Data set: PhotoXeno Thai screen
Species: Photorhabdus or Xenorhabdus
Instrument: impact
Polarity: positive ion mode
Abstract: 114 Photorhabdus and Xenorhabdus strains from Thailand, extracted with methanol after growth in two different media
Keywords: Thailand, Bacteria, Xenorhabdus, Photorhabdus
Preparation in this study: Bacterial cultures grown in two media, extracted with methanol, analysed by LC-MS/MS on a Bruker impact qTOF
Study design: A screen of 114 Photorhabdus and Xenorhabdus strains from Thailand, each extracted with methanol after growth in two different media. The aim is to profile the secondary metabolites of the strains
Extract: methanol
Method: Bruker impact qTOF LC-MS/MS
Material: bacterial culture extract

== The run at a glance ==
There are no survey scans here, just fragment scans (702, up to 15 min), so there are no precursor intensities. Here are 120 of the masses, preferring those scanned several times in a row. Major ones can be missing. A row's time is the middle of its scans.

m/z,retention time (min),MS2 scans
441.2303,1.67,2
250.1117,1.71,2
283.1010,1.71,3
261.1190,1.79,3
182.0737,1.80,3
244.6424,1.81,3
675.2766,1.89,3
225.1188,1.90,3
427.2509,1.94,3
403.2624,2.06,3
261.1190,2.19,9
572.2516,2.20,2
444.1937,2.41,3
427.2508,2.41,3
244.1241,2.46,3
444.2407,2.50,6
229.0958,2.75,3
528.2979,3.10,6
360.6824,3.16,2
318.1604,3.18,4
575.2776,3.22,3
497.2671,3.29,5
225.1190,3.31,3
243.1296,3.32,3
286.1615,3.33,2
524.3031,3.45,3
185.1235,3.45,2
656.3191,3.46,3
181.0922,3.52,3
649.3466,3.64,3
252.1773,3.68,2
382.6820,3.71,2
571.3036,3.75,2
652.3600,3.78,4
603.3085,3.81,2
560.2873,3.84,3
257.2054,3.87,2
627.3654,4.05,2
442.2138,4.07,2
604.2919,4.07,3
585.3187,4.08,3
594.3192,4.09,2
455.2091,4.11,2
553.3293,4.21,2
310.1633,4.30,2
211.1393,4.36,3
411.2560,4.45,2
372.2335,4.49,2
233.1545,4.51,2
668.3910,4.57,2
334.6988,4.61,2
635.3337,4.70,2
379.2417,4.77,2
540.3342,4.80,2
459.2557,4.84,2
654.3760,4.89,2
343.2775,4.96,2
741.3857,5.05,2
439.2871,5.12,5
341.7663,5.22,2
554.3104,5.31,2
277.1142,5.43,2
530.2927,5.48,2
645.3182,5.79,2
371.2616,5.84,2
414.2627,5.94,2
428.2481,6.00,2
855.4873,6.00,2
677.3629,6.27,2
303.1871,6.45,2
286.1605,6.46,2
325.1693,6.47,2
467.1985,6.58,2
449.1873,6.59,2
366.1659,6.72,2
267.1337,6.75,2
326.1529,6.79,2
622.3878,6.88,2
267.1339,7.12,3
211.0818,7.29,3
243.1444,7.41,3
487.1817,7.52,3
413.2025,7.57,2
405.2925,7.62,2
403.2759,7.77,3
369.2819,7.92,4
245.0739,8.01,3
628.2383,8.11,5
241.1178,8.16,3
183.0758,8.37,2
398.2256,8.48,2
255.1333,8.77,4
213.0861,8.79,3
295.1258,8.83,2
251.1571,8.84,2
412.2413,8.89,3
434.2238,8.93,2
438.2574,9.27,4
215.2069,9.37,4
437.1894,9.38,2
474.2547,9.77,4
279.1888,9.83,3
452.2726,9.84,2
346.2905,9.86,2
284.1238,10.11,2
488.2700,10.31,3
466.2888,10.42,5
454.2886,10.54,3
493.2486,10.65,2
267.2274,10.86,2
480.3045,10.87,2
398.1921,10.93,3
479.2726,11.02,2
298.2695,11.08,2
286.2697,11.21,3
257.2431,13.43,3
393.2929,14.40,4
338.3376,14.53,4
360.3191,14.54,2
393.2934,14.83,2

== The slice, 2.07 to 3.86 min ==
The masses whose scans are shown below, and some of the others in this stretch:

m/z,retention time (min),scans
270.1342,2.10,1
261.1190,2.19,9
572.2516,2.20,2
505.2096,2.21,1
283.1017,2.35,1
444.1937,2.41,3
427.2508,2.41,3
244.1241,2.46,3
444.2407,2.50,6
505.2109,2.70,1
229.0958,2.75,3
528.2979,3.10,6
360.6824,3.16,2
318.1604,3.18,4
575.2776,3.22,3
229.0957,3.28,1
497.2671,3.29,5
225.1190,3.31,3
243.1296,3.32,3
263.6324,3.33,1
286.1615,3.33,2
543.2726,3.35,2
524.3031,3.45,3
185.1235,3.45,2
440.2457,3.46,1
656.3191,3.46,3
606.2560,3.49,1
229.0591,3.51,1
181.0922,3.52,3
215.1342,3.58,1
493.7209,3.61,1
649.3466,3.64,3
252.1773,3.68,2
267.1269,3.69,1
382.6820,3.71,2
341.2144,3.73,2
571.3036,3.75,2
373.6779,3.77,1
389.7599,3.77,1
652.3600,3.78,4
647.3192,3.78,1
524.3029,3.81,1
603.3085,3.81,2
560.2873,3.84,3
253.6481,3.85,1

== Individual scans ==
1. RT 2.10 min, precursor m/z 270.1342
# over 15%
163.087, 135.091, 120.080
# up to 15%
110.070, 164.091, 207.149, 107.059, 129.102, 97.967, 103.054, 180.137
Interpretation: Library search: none. Ranked ion formulas (unconfirmed): C13H21ClN3O+ 0.11.

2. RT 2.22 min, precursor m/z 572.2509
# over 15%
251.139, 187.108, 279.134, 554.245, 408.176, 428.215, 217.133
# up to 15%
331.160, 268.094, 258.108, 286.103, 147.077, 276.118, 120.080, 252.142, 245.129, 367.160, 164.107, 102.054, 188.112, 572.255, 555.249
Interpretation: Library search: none. Formula: undetermined. Neutral losses: H2O to 554.245. By mass alone: 102.054 C4H8NO2+.

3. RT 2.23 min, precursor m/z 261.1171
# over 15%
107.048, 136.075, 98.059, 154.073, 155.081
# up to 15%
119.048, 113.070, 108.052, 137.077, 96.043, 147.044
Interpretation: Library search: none. Ranked ion formulas (unconfirmed): C9H17N4O5+ 0.09.

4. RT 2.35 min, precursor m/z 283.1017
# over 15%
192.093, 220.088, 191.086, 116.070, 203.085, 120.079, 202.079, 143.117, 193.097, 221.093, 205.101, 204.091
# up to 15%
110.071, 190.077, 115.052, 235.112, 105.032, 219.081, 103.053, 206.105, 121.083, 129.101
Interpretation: The ion is C14H16N2NaO3+. This ion alone may not settle the call.

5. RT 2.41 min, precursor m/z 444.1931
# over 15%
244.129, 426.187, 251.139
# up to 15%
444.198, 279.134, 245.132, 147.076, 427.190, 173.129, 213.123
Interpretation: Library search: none. Ranked ion formulas (unconfirmed): C23H30N3O4S+ 0.24.

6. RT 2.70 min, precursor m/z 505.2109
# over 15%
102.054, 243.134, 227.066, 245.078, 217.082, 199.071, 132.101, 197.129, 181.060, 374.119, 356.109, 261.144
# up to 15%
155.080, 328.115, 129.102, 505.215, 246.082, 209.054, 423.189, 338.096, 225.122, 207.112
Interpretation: Best ion formula, uncertain: C20H33N4O11+.
Peak formulas, by exact mass: 102.054 C4H8NO2+; 129.102 C6H13N2O+; 132.101 C6H14NO2+; 155.080 C7H11N2O2+; 181.060 C8H9N2O3+; 197.129 C10H17N2O2+; 199.071 C8H11N2O4+; 207.112 C11H15N2O2+; 209.054 C9H9N2O4+; 217.082 C8H13N2O5+; 225.122 C11H17N2O3+; 423.189 C19H27N4O7+; 505.215 C20H33N4O11+ precursor

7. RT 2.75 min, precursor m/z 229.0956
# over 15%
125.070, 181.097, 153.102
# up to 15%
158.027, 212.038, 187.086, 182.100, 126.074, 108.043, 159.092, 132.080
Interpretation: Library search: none. Ranked ion formulas (unconfirmed): C13H13N2O2+ 0.70. Assuming C13H13N2O2+: fragments: 187.086 C11H11N2O+, 159.092 C10H11N2+, 125.070 C6H9N2O+, 108.043 C6H6NO+.

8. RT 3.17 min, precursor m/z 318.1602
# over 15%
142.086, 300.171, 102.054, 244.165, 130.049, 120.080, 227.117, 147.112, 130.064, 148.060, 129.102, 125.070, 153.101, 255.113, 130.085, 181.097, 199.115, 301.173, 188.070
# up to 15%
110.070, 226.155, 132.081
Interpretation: Best ion formula, uncertain: C13H24N3O6+.
Peak formulas, by exact mass: 102.054 C4H8NO2+; 110.070 C5H8N3+; 125.070 C6H9N2O+; 129.102 C6H13N2O+; 130.049 C5H8NO3+; 130.064 C9H8N+; 130.085 C6H12NO2+; 132.081 C9H10N+; 142.086 C7H12NO2+; 147.112 C6H15N2O2+; 148.060 C5H10NO4+; 153.101 C8H13N2O+; 181.097 C9H13N2O2+; 188.070 C11H10NO2+; 226.155 C11H20N3O2+; 244.165 C11H22N3O3+

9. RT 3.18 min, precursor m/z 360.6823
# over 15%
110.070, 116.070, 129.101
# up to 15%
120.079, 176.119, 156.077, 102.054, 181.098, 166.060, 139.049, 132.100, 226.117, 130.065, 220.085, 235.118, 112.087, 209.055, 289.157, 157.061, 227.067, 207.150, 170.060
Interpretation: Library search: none. Formula: undetermined. By mass alone: 116.070 C5H10NO2+, 102.054 C4H8NO2+.

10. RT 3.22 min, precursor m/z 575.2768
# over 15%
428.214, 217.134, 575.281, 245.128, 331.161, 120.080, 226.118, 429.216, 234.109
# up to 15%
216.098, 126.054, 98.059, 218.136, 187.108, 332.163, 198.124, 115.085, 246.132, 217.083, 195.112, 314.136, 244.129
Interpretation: Likely NC(=O)CCC(NC(=O)C1CCCN1C(=O)C1CCCN1C(=O)C(N)Cc1ccccc1)C(=O)NC(CO)C(=O)O or a close isomer (C27H38N6O8, [M+H]+). Likely class: Polypeptides.
Peak formulas, by exact mass: 98.059 C5H8NO+; 115.085 C5H11N2O+; 126.054 C6H8NO2+; 187.108 C8H15N2O3+; 195.112 C10H15N2O2+; 198.124 C9H16N3O2+; 216.098 C8H14N3O4+; 217.134 C13H17N2O+; 226.118 C10H16N3O3+; 244.129 C10H18N3O4+; 575.281 C27H39N6O8+ precursor

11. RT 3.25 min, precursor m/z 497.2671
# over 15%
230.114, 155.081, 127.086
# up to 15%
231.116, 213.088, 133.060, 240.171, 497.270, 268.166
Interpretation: [M+H]+ of C22H36N6O7; a weak lead is CCC(C)C(NC(=O)C1CCCN1C(=O)CN)C(=O)N1CCCC1C(=O)NC(CC(N)=O)C(=O)O or something close to it.
Peak formulas, by exact mass: 127.086 C6H11N2O+; 133.060 C4H9N2O3+; 155.081 C7H11N2O2+; 497.270 C22H37N6O7+ precursor

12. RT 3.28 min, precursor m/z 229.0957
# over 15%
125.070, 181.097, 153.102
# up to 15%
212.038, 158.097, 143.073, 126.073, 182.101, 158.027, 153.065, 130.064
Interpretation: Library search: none. Ranked ion formulas (unconfirmed): C13H13N2O2+ 0.68. Assuming C13H13N2O2+: assigned ions: 158.097 C11H12N+, 125.070 C6H9N2O+.

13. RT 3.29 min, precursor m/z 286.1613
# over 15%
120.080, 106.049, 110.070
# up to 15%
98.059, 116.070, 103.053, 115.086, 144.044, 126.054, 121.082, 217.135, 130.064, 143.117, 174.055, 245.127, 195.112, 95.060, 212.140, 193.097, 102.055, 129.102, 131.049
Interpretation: Best ion formula, uncertain: C14H24NO5+. This spectrum alone may not be enough to confirm it.
Peak formulas, by exact mass: 98.059 C5H8NO+; 102.055 C4H8NO2+; 103.053 C8H7+; 106.049 C3H8NO3+; 116.070 C5H10NO2+; 126.054 C6H8NO2+; 130.064 C9H8N+; 131.049 C9H7O+; 144.044 C9H6NO+

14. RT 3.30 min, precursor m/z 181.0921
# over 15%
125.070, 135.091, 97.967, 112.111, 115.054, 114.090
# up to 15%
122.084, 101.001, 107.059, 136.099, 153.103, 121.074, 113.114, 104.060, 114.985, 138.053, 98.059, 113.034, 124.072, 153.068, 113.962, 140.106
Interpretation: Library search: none. Formula: undetermined. By mass alone: 112.111 C7H14N+.

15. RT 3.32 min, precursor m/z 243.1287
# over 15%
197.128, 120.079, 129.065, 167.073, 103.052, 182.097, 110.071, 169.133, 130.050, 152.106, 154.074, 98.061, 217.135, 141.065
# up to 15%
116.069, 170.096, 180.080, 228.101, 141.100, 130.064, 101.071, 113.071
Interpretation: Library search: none. Formula: undetermined. By mass alone: 116.069 C5H10NO2+, 101.071 C4H9N2O+.

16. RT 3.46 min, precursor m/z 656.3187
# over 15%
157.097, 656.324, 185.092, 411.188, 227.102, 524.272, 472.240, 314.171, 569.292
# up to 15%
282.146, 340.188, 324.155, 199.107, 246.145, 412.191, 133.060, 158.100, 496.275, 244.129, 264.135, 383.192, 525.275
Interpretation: [M+H]+ of C28H45N7O11; a weak lead is CCC(C)C(NC(=O)C(CCC(=O)O)NC(=O)C1CCCN1C(=O)C1CCCN1C(=O)C(N)CO)C(=O)NC(CC(N)=O)C(=O)O or something close to it. Likely class: Polypeptides.
Peak formulas, by exact mass: 133.060 C4H9N2O3+; 157.097 C7H13N2O2+; 185.092 C8H13N2O3+; 199.107 C9H15N2O3+; 524.272 C24H38N5O8+; 569.292 C25H41N6O9+; 656.324 C28H46N7O11+ precursor
Candidates for C28H45N7O11 [M+H]+, with the chance of each: CCC(C)C(NC(=O)C(CCC(=O)O)NC(=O)C1CCCN1C(=O)C1CCCN1C(=O)C(N)CO)C(=O)NC(CC(N)=O)C(=O)O 0.20; none of these 0.80

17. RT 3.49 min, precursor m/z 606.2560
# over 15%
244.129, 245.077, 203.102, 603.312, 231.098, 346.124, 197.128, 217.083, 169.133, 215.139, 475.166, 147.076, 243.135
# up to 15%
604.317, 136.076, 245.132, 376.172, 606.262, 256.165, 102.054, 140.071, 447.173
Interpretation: C24H40N5O13+; most likely C24H39N5O13 as [M+H]+. No structure assigned.
Peak formulas, by exact mass: 102.054 C4H8NO2+; 136.076 C8H10NO+; 140.071 C7H10NO2+; 147.076 C5H11N2O3+; 169.133 C9H17N2O+; 197.128 C10H17N2O2+; 203.102 C8H15N2O4+; 256.165 C12H22N3O3+; 346.124 C13H20N3O8+; 606.262 C24H40N5O13+ precursor

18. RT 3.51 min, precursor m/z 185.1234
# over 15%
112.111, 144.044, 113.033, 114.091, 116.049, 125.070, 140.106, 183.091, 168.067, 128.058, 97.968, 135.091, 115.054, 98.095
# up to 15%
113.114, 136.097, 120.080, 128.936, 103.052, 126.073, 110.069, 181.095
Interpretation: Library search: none. Formula: undetermined. By mass alone: 112.111 C7H14N+.

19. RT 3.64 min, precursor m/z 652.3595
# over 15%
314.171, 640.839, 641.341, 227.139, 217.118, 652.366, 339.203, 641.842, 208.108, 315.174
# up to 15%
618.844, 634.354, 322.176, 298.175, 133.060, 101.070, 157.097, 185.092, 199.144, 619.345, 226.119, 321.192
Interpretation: Best ion formula, uncertain: C30H50N7O9+.
Peak formulas, by exact mass: 101.070 C4H9N2O+; 133.060 C4H9N2O3+; 157.097 C7H13N2O2+; 185.092 C8H13N2O3+; 199.144 C10H19N2O2+; 208.108 C10H14N3O2+; 226.119 C10H16N3O3+; 227.139 C11H19N2O3+; 634.354 C30H48N7O8+; 652.366 C30H50N7O9+ precursor

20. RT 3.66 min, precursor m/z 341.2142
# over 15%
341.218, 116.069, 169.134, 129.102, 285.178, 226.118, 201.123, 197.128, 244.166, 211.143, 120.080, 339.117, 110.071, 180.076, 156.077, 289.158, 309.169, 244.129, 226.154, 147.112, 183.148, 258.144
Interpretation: C16H29N4O4+; most likely C16H28N4O4 as [M+H]+. No structure assigned. A better scan would help confirm this.
Peak formulas, by exact mass: 110.071 C5H8N3+; 116.069 C5H10NO2+; 129.102 C6H13N2O+; 147.112 C6H15N2O2+; 156.077 C6H10N3O2+; 169.134 C9H17N2O+; 180.076 C8H10N3O2+; 183.148 C10H19N2O+; 197.128 C10H17N2O2+; 201.123 C9H17N2O3+; 211.143 C11H19N2O2+; 226.118 C10H16N3O3+; 226.154 C11H20N3O2+; 244.129 C10H18N3O4+; 244.166 C11H22N3O3+; 258.144 C11H20N3O4+; 285.178 C14H25N2O4+; 341.218 C16H29N4O4+ precursor
Candidates for C16H28N4O4 [M+H]+, with the chance of each: Pro-Lys-Pro, NCCCCC(NC(=O)C1CCCN1)C(=O)N1CCCC1C(=O)O 0.36; prolylprolyllysine, NCCCCC(NC(=O)C1CCCN1C(=O)C1CCCN1)C(=O)O 0.04; none of these 0.60

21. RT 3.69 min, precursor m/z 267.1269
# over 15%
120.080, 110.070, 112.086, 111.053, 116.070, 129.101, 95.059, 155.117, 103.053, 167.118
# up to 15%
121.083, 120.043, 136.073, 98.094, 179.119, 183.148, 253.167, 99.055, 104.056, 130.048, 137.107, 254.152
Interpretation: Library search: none. Formula: undetermined. By mass alone: 98.094 C6H12N+.

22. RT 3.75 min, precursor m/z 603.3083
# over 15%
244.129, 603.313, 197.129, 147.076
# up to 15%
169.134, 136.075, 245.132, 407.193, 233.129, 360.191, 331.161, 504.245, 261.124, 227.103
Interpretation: Likely CC(C)C(N)C(=O)N1CCCC1C(=O)NC(Cc1ccc(O)cc1)C(=O)N1CCCC1C(=O)NC(CCC(N)=O)C(=O)O or a close isomer (C29H42N6O8, [M+H]+). Likely class: Polypeptides.
Peak formulas, by exact mass: 136.075 C8H10NO+; 147.076 C5H11N2O3+; 169.134 C9H17N2O+; 197.129 C10H17N2O2+; 504.245 C24H34N5O7+; 603.313 C29H43N6O8+ precursor

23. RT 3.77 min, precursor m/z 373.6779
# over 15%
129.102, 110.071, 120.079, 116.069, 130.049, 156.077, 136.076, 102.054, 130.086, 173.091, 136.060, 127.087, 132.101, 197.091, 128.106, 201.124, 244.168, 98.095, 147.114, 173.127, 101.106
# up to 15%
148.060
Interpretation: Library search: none. Formula: undetermined. By mass alone: 116.069 C5H10NO2+, 102.054 C4H8NO2+, 101.106 C5H13N2+, 98.095 C6H12N+.

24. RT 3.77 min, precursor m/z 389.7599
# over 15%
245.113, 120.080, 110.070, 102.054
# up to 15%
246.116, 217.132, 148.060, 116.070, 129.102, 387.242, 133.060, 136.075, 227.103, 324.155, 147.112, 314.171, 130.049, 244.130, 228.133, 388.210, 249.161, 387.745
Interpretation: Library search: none. Formula: undetermined. By mass alone: 116.070 C5H10NO2+, 102.054 C4H8NO2+.

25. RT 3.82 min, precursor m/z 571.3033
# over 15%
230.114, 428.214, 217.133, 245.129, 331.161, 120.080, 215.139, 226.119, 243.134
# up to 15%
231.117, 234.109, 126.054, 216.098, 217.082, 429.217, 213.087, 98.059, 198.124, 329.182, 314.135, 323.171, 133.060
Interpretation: [M+H]+ of C25H42N6O9; a weak lead is CCC(C)C(NC(=O)C(N)CCC(=O)O)C(=O)NC(C(=O)N1CCCC1C(=O)NC(CC(N)=O)C(=O)O)C(C)C or something close to it.
Peak formulas, by exact mass: 98.059 C5H8NO+; 126.054 C6H8NO2+; 133.060 C4H9N2O3+; 215.139 C10H19N2O3+; 217.133 C13H17N2O+; 226.119 C10H16N3O3+
Candidates for C25H42N6O9 [M+H]+, with the chance of each: CCC(C)C(NC(=O)C(N)CCC(=O)O)C(=O)NC(C(=O)N1CCCC1C(=O)NC(CC(N)=O)C(=O)O)C(C)C 0.12; none of these 0.88

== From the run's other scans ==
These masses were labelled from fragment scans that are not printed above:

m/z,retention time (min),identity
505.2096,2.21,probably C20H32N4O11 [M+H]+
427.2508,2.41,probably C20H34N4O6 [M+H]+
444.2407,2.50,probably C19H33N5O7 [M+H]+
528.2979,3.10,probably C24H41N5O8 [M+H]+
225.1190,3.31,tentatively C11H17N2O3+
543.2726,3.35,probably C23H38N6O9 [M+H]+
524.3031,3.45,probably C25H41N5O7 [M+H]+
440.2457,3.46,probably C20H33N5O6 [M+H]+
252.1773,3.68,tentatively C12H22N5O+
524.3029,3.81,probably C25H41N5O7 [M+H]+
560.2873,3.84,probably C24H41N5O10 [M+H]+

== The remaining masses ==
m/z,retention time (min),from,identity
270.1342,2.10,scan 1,unknown
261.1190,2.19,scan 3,unknown
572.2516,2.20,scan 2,unknown
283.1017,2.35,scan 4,probably C14H16N2NaO3+
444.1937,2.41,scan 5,unknown
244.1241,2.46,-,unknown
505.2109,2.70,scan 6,tentatively C20H33N4O11+
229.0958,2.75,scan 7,unknown
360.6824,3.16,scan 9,unknown
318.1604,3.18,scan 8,tentatively C13H24N3O6+
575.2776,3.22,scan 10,"likely NC(=O)CCC(NC(=O)C1CCCN1C(=O)C1CCCN1C(=O)C(N)Cc1ccccc1)C(=O)NC(CO)C(=O)O or an isomer, C27H38N6O8 [M+H]+"
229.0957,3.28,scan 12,unknown
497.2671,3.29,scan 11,"tentatively CCC(C)C(NC(=O)C1CCCN1C(=O)CN)C(=O)N1CCCC1C(=O)NC(CC(N)=O)C(=O)O or an isomer, C22H36N6O7 [M+H]+"
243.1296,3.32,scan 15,unknown
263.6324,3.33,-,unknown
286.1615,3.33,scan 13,tentatively C14H24NO5+
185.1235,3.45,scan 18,unknown
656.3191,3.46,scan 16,"tentatively CCC(C)C(NC(=O)C(CCC(=O)O)NC(=O)C1CCCN1C(=O)C1CCCN1C(=O)C(N)CO)C(=O)NC(CC(N)=O)C(=O)O or an isomer, C28H45N7O11 [M+H]+"
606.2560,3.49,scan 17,probably C24H39N5O13 [M+H]+
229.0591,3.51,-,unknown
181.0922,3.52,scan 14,unknown
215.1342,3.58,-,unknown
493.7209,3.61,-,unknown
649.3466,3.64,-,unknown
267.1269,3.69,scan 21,unknown
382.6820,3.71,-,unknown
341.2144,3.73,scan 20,probably C16H28N4O4 [M+H]+
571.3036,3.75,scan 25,"tentatively CCC(C)C(NC(=O)C(N)CCC(=O)O)C(=O)NC(C(=O)N1CCCC1C(=O)NC(CC(N)=O)C(=O)O)C(C)C or an isomer, C25H42N6O9 [M+H]+"
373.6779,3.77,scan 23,unknown
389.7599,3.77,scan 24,unknown
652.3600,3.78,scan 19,tentatively C30H50N7O9+
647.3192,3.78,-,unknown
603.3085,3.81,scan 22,"likely CC(C)C(N)C(=O)N1CCCC1C(=O)NC(Cc1ccc(O)cc1)C(=O)N1CCCC1C(=O)NC(CCC(N)=O)C(=O)O or an isomer, C29H42N6O8 [M+H]+"
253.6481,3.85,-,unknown